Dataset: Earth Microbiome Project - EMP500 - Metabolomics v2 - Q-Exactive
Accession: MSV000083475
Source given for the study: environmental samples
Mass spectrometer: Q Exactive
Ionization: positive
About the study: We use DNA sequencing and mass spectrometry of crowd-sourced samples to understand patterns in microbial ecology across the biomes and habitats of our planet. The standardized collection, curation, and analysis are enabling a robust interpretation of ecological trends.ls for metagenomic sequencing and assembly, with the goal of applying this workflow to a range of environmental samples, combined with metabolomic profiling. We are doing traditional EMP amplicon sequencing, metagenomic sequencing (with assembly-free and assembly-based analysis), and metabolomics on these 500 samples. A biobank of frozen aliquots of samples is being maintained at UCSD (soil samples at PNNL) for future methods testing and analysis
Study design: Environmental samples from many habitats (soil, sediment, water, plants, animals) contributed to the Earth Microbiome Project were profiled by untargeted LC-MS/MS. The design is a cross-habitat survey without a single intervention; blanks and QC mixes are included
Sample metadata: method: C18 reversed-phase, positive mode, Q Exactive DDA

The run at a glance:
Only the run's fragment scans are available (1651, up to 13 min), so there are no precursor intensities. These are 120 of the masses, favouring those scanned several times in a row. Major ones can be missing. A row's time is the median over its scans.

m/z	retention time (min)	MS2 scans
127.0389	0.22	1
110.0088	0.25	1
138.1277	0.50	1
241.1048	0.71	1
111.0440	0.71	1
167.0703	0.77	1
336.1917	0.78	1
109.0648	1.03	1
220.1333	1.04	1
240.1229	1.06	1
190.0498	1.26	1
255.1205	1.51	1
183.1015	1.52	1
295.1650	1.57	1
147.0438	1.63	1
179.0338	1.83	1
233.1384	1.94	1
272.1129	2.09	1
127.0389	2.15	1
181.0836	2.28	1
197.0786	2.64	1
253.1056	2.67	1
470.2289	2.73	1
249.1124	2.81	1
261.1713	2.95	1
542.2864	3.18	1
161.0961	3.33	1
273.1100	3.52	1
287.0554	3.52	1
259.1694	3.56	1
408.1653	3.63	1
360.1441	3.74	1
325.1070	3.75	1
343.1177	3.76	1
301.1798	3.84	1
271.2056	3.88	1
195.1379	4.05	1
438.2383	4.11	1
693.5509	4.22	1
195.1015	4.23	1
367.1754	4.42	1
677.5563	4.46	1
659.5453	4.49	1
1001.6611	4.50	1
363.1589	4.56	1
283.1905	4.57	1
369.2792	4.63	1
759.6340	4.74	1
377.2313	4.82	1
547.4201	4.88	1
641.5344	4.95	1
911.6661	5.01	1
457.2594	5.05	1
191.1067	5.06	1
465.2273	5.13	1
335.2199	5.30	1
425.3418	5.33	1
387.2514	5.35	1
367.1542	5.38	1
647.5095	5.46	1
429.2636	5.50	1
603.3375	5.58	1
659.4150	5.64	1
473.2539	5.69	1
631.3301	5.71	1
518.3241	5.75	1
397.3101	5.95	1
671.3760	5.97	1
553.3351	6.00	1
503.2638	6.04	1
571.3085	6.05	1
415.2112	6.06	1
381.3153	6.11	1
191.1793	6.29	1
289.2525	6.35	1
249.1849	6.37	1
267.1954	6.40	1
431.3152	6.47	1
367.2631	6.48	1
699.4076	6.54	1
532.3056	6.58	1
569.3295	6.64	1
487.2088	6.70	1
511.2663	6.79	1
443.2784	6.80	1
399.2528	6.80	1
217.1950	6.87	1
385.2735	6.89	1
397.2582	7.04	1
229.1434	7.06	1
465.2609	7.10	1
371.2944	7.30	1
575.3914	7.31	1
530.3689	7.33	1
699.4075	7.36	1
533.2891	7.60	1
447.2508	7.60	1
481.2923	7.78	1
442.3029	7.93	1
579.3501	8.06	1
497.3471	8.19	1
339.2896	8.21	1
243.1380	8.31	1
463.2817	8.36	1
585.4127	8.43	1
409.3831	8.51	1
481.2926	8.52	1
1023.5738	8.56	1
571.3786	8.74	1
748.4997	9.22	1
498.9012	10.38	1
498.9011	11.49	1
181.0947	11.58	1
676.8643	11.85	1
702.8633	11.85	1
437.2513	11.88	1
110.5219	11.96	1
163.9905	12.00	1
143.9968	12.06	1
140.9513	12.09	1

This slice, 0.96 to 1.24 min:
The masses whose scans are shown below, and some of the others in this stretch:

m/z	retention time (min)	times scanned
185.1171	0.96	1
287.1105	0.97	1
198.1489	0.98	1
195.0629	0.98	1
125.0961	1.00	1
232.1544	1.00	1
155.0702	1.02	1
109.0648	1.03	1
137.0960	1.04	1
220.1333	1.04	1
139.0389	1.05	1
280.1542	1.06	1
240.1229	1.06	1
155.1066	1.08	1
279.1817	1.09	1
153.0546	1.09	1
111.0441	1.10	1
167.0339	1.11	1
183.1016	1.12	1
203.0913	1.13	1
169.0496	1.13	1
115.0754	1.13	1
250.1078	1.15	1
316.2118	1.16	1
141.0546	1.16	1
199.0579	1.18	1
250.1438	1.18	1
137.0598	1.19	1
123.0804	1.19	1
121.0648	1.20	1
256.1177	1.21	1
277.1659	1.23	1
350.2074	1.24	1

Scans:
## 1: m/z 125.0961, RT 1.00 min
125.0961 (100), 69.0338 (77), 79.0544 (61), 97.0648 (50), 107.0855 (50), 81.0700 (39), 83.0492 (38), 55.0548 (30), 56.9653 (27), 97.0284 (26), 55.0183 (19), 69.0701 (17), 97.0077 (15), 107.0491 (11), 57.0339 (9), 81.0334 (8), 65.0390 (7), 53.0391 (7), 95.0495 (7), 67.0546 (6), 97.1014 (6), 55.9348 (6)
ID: The ion is C8H13O+. Confidence 0.99.
Peaks:
53.0391 C4H5+
55.0183 C3H3O+
55.0548 C4H7+
57.0339 C3H5O+
65.0390 C5H5+
67.0546 C5H7+
69.0338 C4H5O+
69.0701 C5H9+
79.0544 C6H7+
81.0334 C5H5O+
81.0700 C6H9+
83.0492 C5H7O+
95.0495 C6H7O+
97.0648 C6H9O+
97.1014 C7H13+
107.0855 C8H11+
125.0961 precursor

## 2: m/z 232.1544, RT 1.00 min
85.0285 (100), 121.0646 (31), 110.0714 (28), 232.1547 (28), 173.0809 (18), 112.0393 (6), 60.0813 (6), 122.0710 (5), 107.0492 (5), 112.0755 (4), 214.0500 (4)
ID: Lipid: CAR 4:0 (C11H21NO4, [M+H]+). The spectrum gives chain length, not branching or attachment site.
Peaks:
60.0813 C3H10N+
85.0285 C4H5O2+
107.0492 C7H7O+
112.0393 C5H6NO2+
121.0646 C8H9O+
173.0809 C8H13O4+
232.1547 precursor

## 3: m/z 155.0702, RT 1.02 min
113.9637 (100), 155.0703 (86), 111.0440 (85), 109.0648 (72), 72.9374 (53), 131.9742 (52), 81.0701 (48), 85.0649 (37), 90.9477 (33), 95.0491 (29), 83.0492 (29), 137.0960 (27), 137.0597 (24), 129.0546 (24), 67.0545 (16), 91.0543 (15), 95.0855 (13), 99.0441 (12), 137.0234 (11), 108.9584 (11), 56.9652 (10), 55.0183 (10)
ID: The ion is C8H11O3+. Confidence 1.00.
Peaks:
55.0183 C3H3O+
67.0545 C5H7+
81.0701 C6H9+
83.0492 C5H7O+
85.0649 C5H9O+
91.0543 C7H7+
95.0491 C6H7O+
99.0441 C5H7O2+
109.0648 C7H9O+
111.0440 C6H7O2+
129.0546 C6H9O3+
137.0597 C8H9O2+
155.0703 precursor

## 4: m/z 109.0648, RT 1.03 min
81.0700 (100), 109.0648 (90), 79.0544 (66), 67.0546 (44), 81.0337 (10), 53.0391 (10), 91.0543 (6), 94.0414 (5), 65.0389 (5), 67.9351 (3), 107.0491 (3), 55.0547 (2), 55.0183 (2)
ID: The ion is C7H9O+. Confidence 1.00.
Peaks:
53.0391 C4H5+
65.0389 C5H5+
67.0546 C5H7+
79.0544 C6H7+
81.0337 C5H5O+
81.0700 C6H9+
91.0543 C7H7+
109.0648 precursor

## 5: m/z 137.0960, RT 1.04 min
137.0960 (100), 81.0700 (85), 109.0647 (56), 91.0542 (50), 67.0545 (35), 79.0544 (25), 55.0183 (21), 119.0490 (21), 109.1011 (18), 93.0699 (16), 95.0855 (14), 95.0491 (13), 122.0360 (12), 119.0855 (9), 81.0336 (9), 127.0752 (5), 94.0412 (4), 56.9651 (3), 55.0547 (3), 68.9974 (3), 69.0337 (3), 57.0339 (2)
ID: The ion is C9H13O+. Confidence 1.00.
Peaks:
55.0183 C3H3O+
67.0545 C5H7+
79.0544 C6H7+
81.0336 C5H5O+
81.0700 C6H9+
91.0542 C7H7+
93.0699 C7H9+
95.0491 C6H7O+
95.0855 C7H11+
109.0647 C7H9O+
109.1011 C8H13+
119.0855 C9H11+
137.0960 precursor

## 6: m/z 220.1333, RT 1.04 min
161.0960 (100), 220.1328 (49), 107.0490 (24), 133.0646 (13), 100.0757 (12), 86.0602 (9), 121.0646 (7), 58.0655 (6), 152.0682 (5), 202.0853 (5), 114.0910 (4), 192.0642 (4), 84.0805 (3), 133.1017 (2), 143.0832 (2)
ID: The ion is C13H18NO2+. Confidence 0.99.
Peaks:
58.0655 C3H8N+
86.0602 C4H8NO+
100.0757 C5H10NO+
107.0490 C7H7O+
114.0910 C6H12NO+
121.0646 C8H9O+
133.0646 C9H9O+
161.0960 C11H13O+
220.1328 precursor

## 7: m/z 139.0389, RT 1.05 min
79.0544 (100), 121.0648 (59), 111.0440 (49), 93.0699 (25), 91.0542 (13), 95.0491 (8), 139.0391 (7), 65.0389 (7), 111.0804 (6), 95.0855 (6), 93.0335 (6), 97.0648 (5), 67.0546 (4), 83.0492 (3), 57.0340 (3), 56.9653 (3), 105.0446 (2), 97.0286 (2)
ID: The ion is C7H7O3+. Confidence 1.00.
Peaks:
65.0389 C5H5+
67.0546 C5H7+
93.0335 C6H5O+
95.0491 C6H7O+
111.0440 C6H7O2+
139.0391 precursor

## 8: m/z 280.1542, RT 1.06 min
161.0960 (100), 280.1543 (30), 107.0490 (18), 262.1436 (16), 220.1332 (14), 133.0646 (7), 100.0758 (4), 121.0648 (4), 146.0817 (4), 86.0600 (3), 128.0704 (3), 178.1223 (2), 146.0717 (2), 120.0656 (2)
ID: The ion is C15H22NO4+. Confidence 1.00.
Peaks:
100.0758 C5H10NO+
107.0490 C7H7O+
121.0648 C8H9O+
133.0646 C9H9O+
161.0960 C11H13O+
220.1332 C13H18NO2+
262.1436 C15H20NO3+
280.1543 precursor

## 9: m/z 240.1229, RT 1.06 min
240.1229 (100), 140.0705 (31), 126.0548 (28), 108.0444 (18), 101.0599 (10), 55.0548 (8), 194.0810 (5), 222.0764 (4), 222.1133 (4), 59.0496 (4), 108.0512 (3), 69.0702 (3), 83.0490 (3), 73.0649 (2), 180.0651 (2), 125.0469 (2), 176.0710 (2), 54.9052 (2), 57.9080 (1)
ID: The ion is C12H18NO4+. Confidence 0.98.
Peaks:
55.0548 C4H7+
59.0496 C3H7O+
69.0702 C5H9+
73.0649 C4H9O+
83.0490 C5H7O+
101.0599 C5H9O2+
108.0444 C6H6NO+
126.0548 C6H8NO2+
140.0705 C7H10NO2+
176.0710 C10H10NO2+
180.0651 C9H10NO3+
194.0810 C10H12NO3+
222.1133 C12H16NO3+
240.1229 precursor

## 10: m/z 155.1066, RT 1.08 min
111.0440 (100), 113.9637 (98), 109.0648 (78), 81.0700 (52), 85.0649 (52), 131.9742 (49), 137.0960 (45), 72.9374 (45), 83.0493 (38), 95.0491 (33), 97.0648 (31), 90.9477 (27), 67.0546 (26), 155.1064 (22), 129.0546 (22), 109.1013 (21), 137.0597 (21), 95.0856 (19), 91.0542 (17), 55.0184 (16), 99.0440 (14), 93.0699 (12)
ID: C9H15O2+; most likely C9H14O2 as [M+H]+. No structure assigned. Confidence 0.82.
Peaks:
55.0184 C3H3O+
67.0546 C5H7+
81.0700 C6H9+
83.0493 C5H7O+
85.0649 C5H9O+
91.0542 C7H7+
93.0699 C7H9+
95.0491 C6H7O+
95.0856 C7H11+
97.0648 C6H9O+
99.0440 C5H7O2+
109.0648 C7H9O+
109.1013 C8H13+
111.0440 C6H7O2+
137.0960 C9H13O+
155.1064 precursor

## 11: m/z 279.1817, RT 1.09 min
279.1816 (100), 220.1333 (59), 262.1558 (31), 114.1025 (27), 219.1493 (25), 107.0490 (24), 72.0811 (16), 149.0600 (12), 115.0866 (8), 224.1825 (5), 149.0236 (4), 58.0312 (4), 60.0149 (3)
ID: C14H23N4O2+; most likely C14H22N4O2 as [M+H]+. No structure assigned. Confidence 0.95.
Peaks:
72.0811 C4H10N+
107.0490 C7H7O+
114.1025 C5H12N3+
115.0866 C5H11N2O+
149.0600 C9H9O2+
219.1493 C13H19N2O+
220.1333 C13H18NO2+
262.1558 C14H20N3O2+
279.1816 precursor
Possible structures for C14H22N4O2 [M+H]+ (probability):
N=C(N)NCCCCNC(=O)CCc1ccc(O)cc1 (in silico) 0.22
something else 0.78

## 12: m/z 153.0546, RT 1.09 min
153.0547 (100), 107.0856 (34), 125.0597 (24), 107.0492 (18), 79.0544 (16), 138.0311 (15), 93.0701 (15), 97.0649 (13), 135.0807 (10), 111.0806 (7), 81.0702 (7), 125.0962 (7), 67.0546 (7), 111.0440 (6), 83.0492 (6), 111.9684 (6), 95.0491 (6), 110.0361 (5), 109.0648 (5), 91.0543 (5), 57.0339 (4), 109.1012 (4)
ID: The ion is C8H9O3+. This scan alone may not settle the call. Confidence 0.98.
Peaks:
57.0339 C3H5O+
67.0546 C5H7+
79.0544 C6H7+
81.0702 C6H9+
83.0492 C5H7O+
91.0543 C7H7+
95.0491 C6H7O+
97.0649 C6H9O+
107.0492 C7H7O+
109.0648 C7H9O+
110.0361 C6H6O2+•
111.0440 C6H7O2+
125.0597 C7H9O2+
138.0311 C7H6O3+•
153.0547 precursor

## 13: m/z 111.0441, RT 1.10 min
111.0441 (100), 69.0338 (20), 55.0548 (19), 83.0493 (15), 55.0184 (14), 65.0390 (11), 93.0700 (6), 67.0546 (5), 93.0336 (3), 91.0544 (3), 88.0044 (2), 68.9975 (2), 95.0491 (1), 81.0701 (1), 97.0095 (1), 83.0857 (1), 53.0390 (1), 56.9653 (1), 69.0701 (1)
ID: The ion is C6H7O2+. This scan alone may not settle the call. Confidence 0.98.
Peaks:
53.0390 C4H5+
55.0184 C3H3O+
55.0548 C4H7+
65.0390 C5H5+
67.0546 C5H7+
68.9975 C3HO2+
69.0338 C4H5O+
83.0493 C5H7O+
93.0336 C6H5O+
111.0441 precursor
Possible structures for C6H6O2 [M+H]+ (probability):
methyl pent-4-en-2-ynoate, C=CC#CC(=O)OC 0.20
something else 0.80

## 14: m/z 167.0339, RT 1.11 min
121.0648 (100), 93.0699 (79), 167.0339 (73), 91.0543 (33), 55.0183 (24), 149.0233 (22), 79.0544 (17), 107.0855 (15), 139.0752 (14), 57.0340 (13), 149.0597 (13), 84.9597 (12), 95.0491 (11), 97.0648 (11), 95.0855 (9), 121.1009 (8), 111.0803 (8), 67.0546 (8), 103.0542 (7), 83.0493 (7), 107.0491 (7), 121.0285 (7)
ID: The ion is C8H7O4+.

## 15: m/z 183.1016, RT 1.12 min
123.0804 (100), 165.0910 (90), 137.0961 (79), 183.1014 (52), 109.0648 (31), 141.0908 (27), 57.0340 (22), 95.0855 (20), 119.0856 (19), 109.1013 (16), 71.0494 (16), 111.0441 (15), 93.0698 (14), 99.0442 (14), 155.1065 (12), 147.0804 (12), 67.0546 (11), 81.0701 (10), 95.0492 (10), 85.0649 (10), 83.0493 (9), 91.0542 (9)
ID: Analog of Dihydroactinidiolide (CC1(C)CCCC2(C)OC(=O)C=C12); mass difference +1.9793, +O -CH2. Ion C10H15O3+, neutral C10H14O3. The formula is firmer than the structure.
Peaks:
57.0340 C3H5O+
67.0546 C5H7+
71.0494 C4H7O+
81.0701 C6H9+
83.0493 C5H7O+
91.0542 C7H7+
93.0698 C7H9+
95.0492 C6H7O+
95.0855 C7H11+
99.0442 C5H7O2+
109.0648 C7H9O+
109.1013 C8H13+
111.0441 C6H7O2+
119.0856 C9H11+
123.0804 C8H11O+
137.0961 C9H13O+
147.0804 C10H11O+
155.1065 C9H15O2+
165.0910 C10H13O2+
183.1014 precursor

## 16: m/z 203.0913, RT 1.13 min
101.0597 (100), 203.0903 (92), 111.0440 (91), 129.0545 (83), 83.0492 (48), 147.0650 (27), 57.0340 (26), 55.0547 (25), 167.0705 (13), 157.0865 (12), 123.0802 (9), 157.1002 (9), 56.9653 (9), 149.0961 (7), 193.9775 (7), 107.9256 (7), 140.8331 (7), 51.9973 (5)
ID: The ion is C9H15O5+. Confidence 1.00.
Peaks:
55.0547 C4H7+
57.0340 C3H5O+
83.0492 C5H7O+
101.0597 C5H9O2+
111.0440 C6H7O2+
123.0802 C8H11O+
129.0545 C6H9O3+
147.0650 C6H11O4+
157.0865 C8H13O3+
167.0705 C9H11O3+
203.0903 precursor
Possible structures (probability):
6-(2,3-dihydroxypropoxy)-6-oxohexanoic acid, O=C(O)CCCCC(=O)OCC(O)CO as [M+H-H2O]+ 0.09
6-(oxiran-2-ylmethoxy)-6-oxohexanoic acid, O=C(O)CCCCC(=O)OCC1CO1 as [M+H]+ 0.03
O=C1CCCCC(=O)OCC(O)CO1 as [M+H]+ (in silico) 0.03
something else 0.85

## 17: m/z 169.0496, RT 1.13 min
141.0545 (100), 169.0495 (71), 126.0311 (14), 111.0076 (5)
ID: The ion is C8H9O4+. Confidence 1.00. Class: Organooxygen compounds.
Peaks:
111.0076 C5H3O3+
126.0311 C6H6O3+•
141.0545 C7H9O3+
169.0495 precursor

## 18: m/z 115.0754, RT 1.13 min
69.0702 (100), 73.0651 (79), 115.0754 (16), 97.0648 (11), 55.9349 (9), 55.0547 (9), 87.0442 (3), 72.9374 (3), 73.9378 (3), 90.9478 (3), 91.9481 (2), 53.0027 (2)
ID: C6H11O2+; most likely C6H10O2 as [M+H]+. No structure assigned. Confidence 0.95. Class: Lactones.
Peaks:
55.0547 C4H7+
69.0702 C5H9+
73.0651 C4H9O+
97.0648 C6H9O+
115.0754 precursor

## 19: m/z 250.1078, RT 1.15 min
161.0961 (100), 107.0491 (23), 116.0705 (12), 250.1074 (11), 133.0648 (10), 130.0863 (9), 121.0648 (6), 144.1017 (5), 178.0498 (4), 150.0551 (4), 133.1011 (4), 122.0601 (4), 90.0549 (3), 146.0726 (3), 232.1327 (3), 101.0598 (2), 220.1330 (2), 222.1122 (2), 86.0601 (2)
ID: Best ion formula, uncertain: C13H16NO4+. Confidence 0.64.
Peaks:
107.0491 C7H7O+
116.0705 C5H10NO2+
121.0648 C8H9O+
130.0863 C6H12NO2+
133.0648 C9H9O+
150.0551 C8H8NO2+
161.0961 C11H13O+
178.0498 C9H8NO3+
250.1074 precursor

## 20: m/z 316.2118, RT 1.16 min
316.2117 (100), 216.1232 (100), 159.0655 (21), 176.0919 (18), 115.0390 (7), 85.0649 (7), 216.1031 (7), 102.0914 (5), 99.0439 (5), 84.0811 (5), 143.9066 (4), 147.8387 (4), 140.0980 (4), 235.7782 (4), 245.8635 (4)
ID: Tentatively COC(=O)CCC(=O)OCCN1C(C)(C)CC(O)CC1(C)C (C16H29NO5, [M+H]+). Confidence 0.64.
Peaks:
84.0811 C5H10N+
85.0649 C5H9O+
99.0439 C5H7O2+
102.0914 C5H12NO+
115.0390 C5H7O3+
159.0655 C7H11O4+
176.0919 C7H14NO4+
216.1232 C10H18NO4+
316.2117 precursor
Possible structures for C16H29NO5 [M+H]+ (probability):
COC(=O)CCC(=O)OCCN1C(C)(C)CC(O)CC1(C)C 0.64
C=C(CC(=O)OC)OOCCN1C(C)(C)CC(O)CC1(C)C 0.06
COC(=O)CCC(=O)OCCN1C(C)(C)CCC(O)C1(C)C 0.03
something else 0.27

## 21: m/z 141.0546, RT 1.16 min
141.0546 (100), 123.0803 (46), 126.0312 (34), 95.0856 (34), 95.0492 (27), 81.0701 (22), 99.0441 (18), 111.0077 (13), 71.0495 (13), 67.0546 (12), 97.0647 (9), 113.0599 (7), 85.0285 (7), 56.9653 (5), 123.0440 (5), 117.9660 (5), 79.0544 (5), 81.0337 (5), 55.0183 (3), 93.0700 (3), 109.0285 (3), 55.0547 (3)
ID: The ion is C7H9O3+. Possibly formed in the source. Confidence 1.00.
Peaks:
55.0183 C3H3O+
55.0547 C4H7+
67.0546 C5H7+
71.0495 C4H7O+
79.0544 C6H7+
81.0337 C5H5O+
85.0285 C4H5O2+
95.0492 C6H7O+
97.0647 C6H9O+
99.0441 C5H7O2+
109.0285 C6H5O2+
111.0077 C5H3O3+
113.0599 C6H9O2+
123.0440 C7H7O2+
126.0312 C6H6O3+•
141.0546 precursor

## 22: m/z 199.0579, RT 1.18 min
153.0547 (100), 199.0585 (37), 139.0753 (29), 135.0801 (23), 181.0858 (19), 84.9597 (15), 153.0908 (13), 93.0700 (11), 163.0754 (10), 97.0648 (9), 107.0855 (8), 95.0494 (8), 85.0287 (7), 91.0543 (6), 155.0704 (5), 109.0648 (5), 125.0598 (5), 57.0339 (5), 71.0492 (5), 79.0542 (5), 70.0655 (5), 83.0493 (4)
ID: Low-mass fragments fit 97.0648 C6H9O+, 85.0287 C4H5O2+.

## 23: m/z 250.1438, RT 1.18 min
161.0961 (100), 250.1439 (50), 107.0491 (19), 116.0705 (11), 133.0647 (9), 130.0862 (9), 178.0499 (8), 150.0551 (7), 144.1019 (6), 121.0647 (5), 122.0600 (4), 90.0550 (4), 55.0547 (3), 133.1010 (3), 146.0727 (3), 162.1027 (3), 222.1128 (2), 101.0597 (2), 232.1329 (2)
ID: The ion is C14H20NO3+. Confidence 0.99.
Peaks:
107.0491 C7H7O+
116.0705 C5H10NO2+
121.0647 C8H9O+
130.0862 C6H12NO2+
133.0647 C9H9O+
144.1019 C7H14NO2+
150.0551 C8H8NO2+
161.0961 C11H13O+
178.0499 C9H8NO3+
250.1439 precursor

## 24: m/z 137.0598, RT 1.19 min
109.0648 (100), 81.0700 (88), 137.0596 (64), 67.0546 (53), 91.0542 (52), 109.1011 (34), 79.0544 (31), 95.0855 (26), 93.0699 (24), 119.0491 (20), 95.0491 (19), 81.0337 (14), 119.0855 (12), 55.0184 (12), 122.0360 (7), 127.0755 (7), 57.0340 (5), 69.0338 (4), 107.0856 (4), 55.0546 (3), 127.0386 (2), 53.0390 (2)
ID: C8H9O2+; most likely C8H8O2 as [M+H]+. No structure assigned. Confidence 0.80.
Peaks:
55.0184 C3H3O+
57.0340 C3H5O+
67.0546 C5H7+
69.0338 C4H5O+
79.0544 C6H7+
81.0337 C5H5O+
81.0700 C6H9+
91.0542 C7H7+
93.0699 C7H9+
95.0491 C6H7O+
109.0648 C7H9O+
119.0491 C8H7O+
137.0596 precursor
Possible structures for C8H8O2 [M+H]+ (probability):
Phenylacetic acid, O=C(O)Cc1ccccc1 0.06
4-Hydroxyphenylacetaldehyde, O=CCc1ccc(O)cc1 0.04
something else 0.90

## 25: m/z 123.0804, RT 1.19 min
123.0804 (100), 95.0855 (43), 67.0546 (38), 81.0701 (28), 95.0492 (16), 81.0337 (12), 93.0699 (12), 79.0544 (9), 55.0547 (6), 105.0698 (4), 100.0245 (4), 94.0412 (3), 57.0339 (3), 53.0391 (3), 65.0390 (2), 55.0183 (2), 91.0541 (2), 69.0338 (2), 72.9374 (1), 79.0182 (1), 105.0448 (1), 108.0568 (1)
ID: The ion is C8H11O+. Confidence 1.00.
Peaks:
53.0391 C4H5+
55.0183 C3H3O+
55.0547 C4H7+
57.0339 C3H5O+
65.0390 C5H5+
67.0546 C5H7+
79.0544 C6H7+
81.0337 C5H5O+
81.0701 C6H9+
91.0541 C7H7+
93.0699 C7H9+
95.0492 C6H7O+
95.0855 C7H11+
105.0698 C8H9+
123.0804 precursor

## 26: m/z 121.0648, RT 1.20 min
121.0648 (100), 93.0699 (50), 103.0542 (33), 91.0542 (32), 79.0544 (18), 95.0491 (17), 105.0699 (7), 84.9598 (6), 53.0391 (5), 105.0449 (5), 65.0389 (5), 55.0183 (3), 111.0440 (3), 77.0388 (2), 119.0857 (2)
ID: The ion is C8H9O+. Confidence 1.00. Class: Benzene and substituted derivatives.
Peaks:
53.0391 C4H5+
55.0183 C3H3O+
65.0389 C5H5+
79.0544 C6H7+
91.0542 C7H7+
93.0699 C7H9+
95.0491 C6H7O+
103.0542 C8H7+
121.0648 precursor

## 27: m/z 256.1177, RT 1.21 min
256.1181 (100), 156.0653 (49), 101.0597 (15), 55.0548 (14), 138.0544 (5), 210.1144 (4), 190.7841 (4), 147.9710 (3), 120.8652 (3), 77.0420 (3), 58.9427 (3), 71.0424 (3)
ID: C12H18NO5+; most likely C12H17NO5 as [M+H]+. No structure assigned. Confidence 0.82. Class: Pyridines and derivatives.
Peaks:
55.0548 C4H7+
101.0597 C5H9O2+
138.0544 C7H8NO2+
156.0653 C7H10NO3+
256.1181 precursor

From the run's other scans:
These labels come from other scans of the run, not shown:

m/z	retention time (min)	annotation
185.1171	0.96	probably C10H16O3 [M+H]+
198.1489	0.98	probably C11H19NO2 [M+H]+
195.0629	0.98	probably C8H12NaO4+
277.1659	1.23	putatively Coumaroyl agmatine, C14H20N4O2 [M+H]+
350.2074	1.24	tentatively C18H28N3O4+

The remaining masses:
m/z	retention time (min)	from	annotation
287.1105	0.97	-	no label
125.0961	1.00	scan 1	C8H13O+
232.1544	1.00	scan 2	CAR 4:0, C11H21NO4 [M+H]+
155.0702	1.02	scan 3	C8H11O3+
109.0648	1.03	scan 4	C7H9O+
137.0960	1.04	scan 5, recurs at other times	C9H13O+ (perhaps background, or a peak's tail)
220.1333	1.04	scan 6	C13H18NO2+
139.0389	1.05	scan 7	C7H7O3+
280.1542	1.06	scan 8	C15H22NO4+
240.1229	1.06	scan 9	C12H18NO4+
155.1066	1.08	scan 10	probably C9H14O2 [M+H]+
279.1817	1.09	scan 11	probably C14H22N4O2 [M+H]+
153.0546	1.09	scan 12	probably C8H9O3+
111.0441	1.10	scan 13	probably C6H7O2+
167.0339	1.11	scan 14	probably C8H7O4+
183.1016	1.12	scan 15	C10H15O3+
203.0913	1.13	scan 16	C9H15O5+
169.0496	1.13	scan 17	C8H9O4+
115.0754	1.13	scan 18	probably C6H10O2 [M+H]+
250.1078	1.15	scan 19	tentatively C13H16NO4+
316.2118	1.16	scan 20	tentatively COC(=O)CCC(=O)OCCN1C(C)(C)CC(O)CC1(C)C, C16H29NO5 [M+H]+, usually a lab contaminant
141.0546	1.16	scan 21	C7H9O3+
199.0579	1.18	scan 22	no label
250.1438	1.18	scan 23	C14H20NO3+
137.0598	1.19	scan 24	probably C8H8O2 [M+H]+
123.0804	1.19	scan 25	C8H11O+
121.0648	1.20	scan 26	C8H9O+
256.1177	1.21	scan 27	probably C12H17NO5 [M+H]+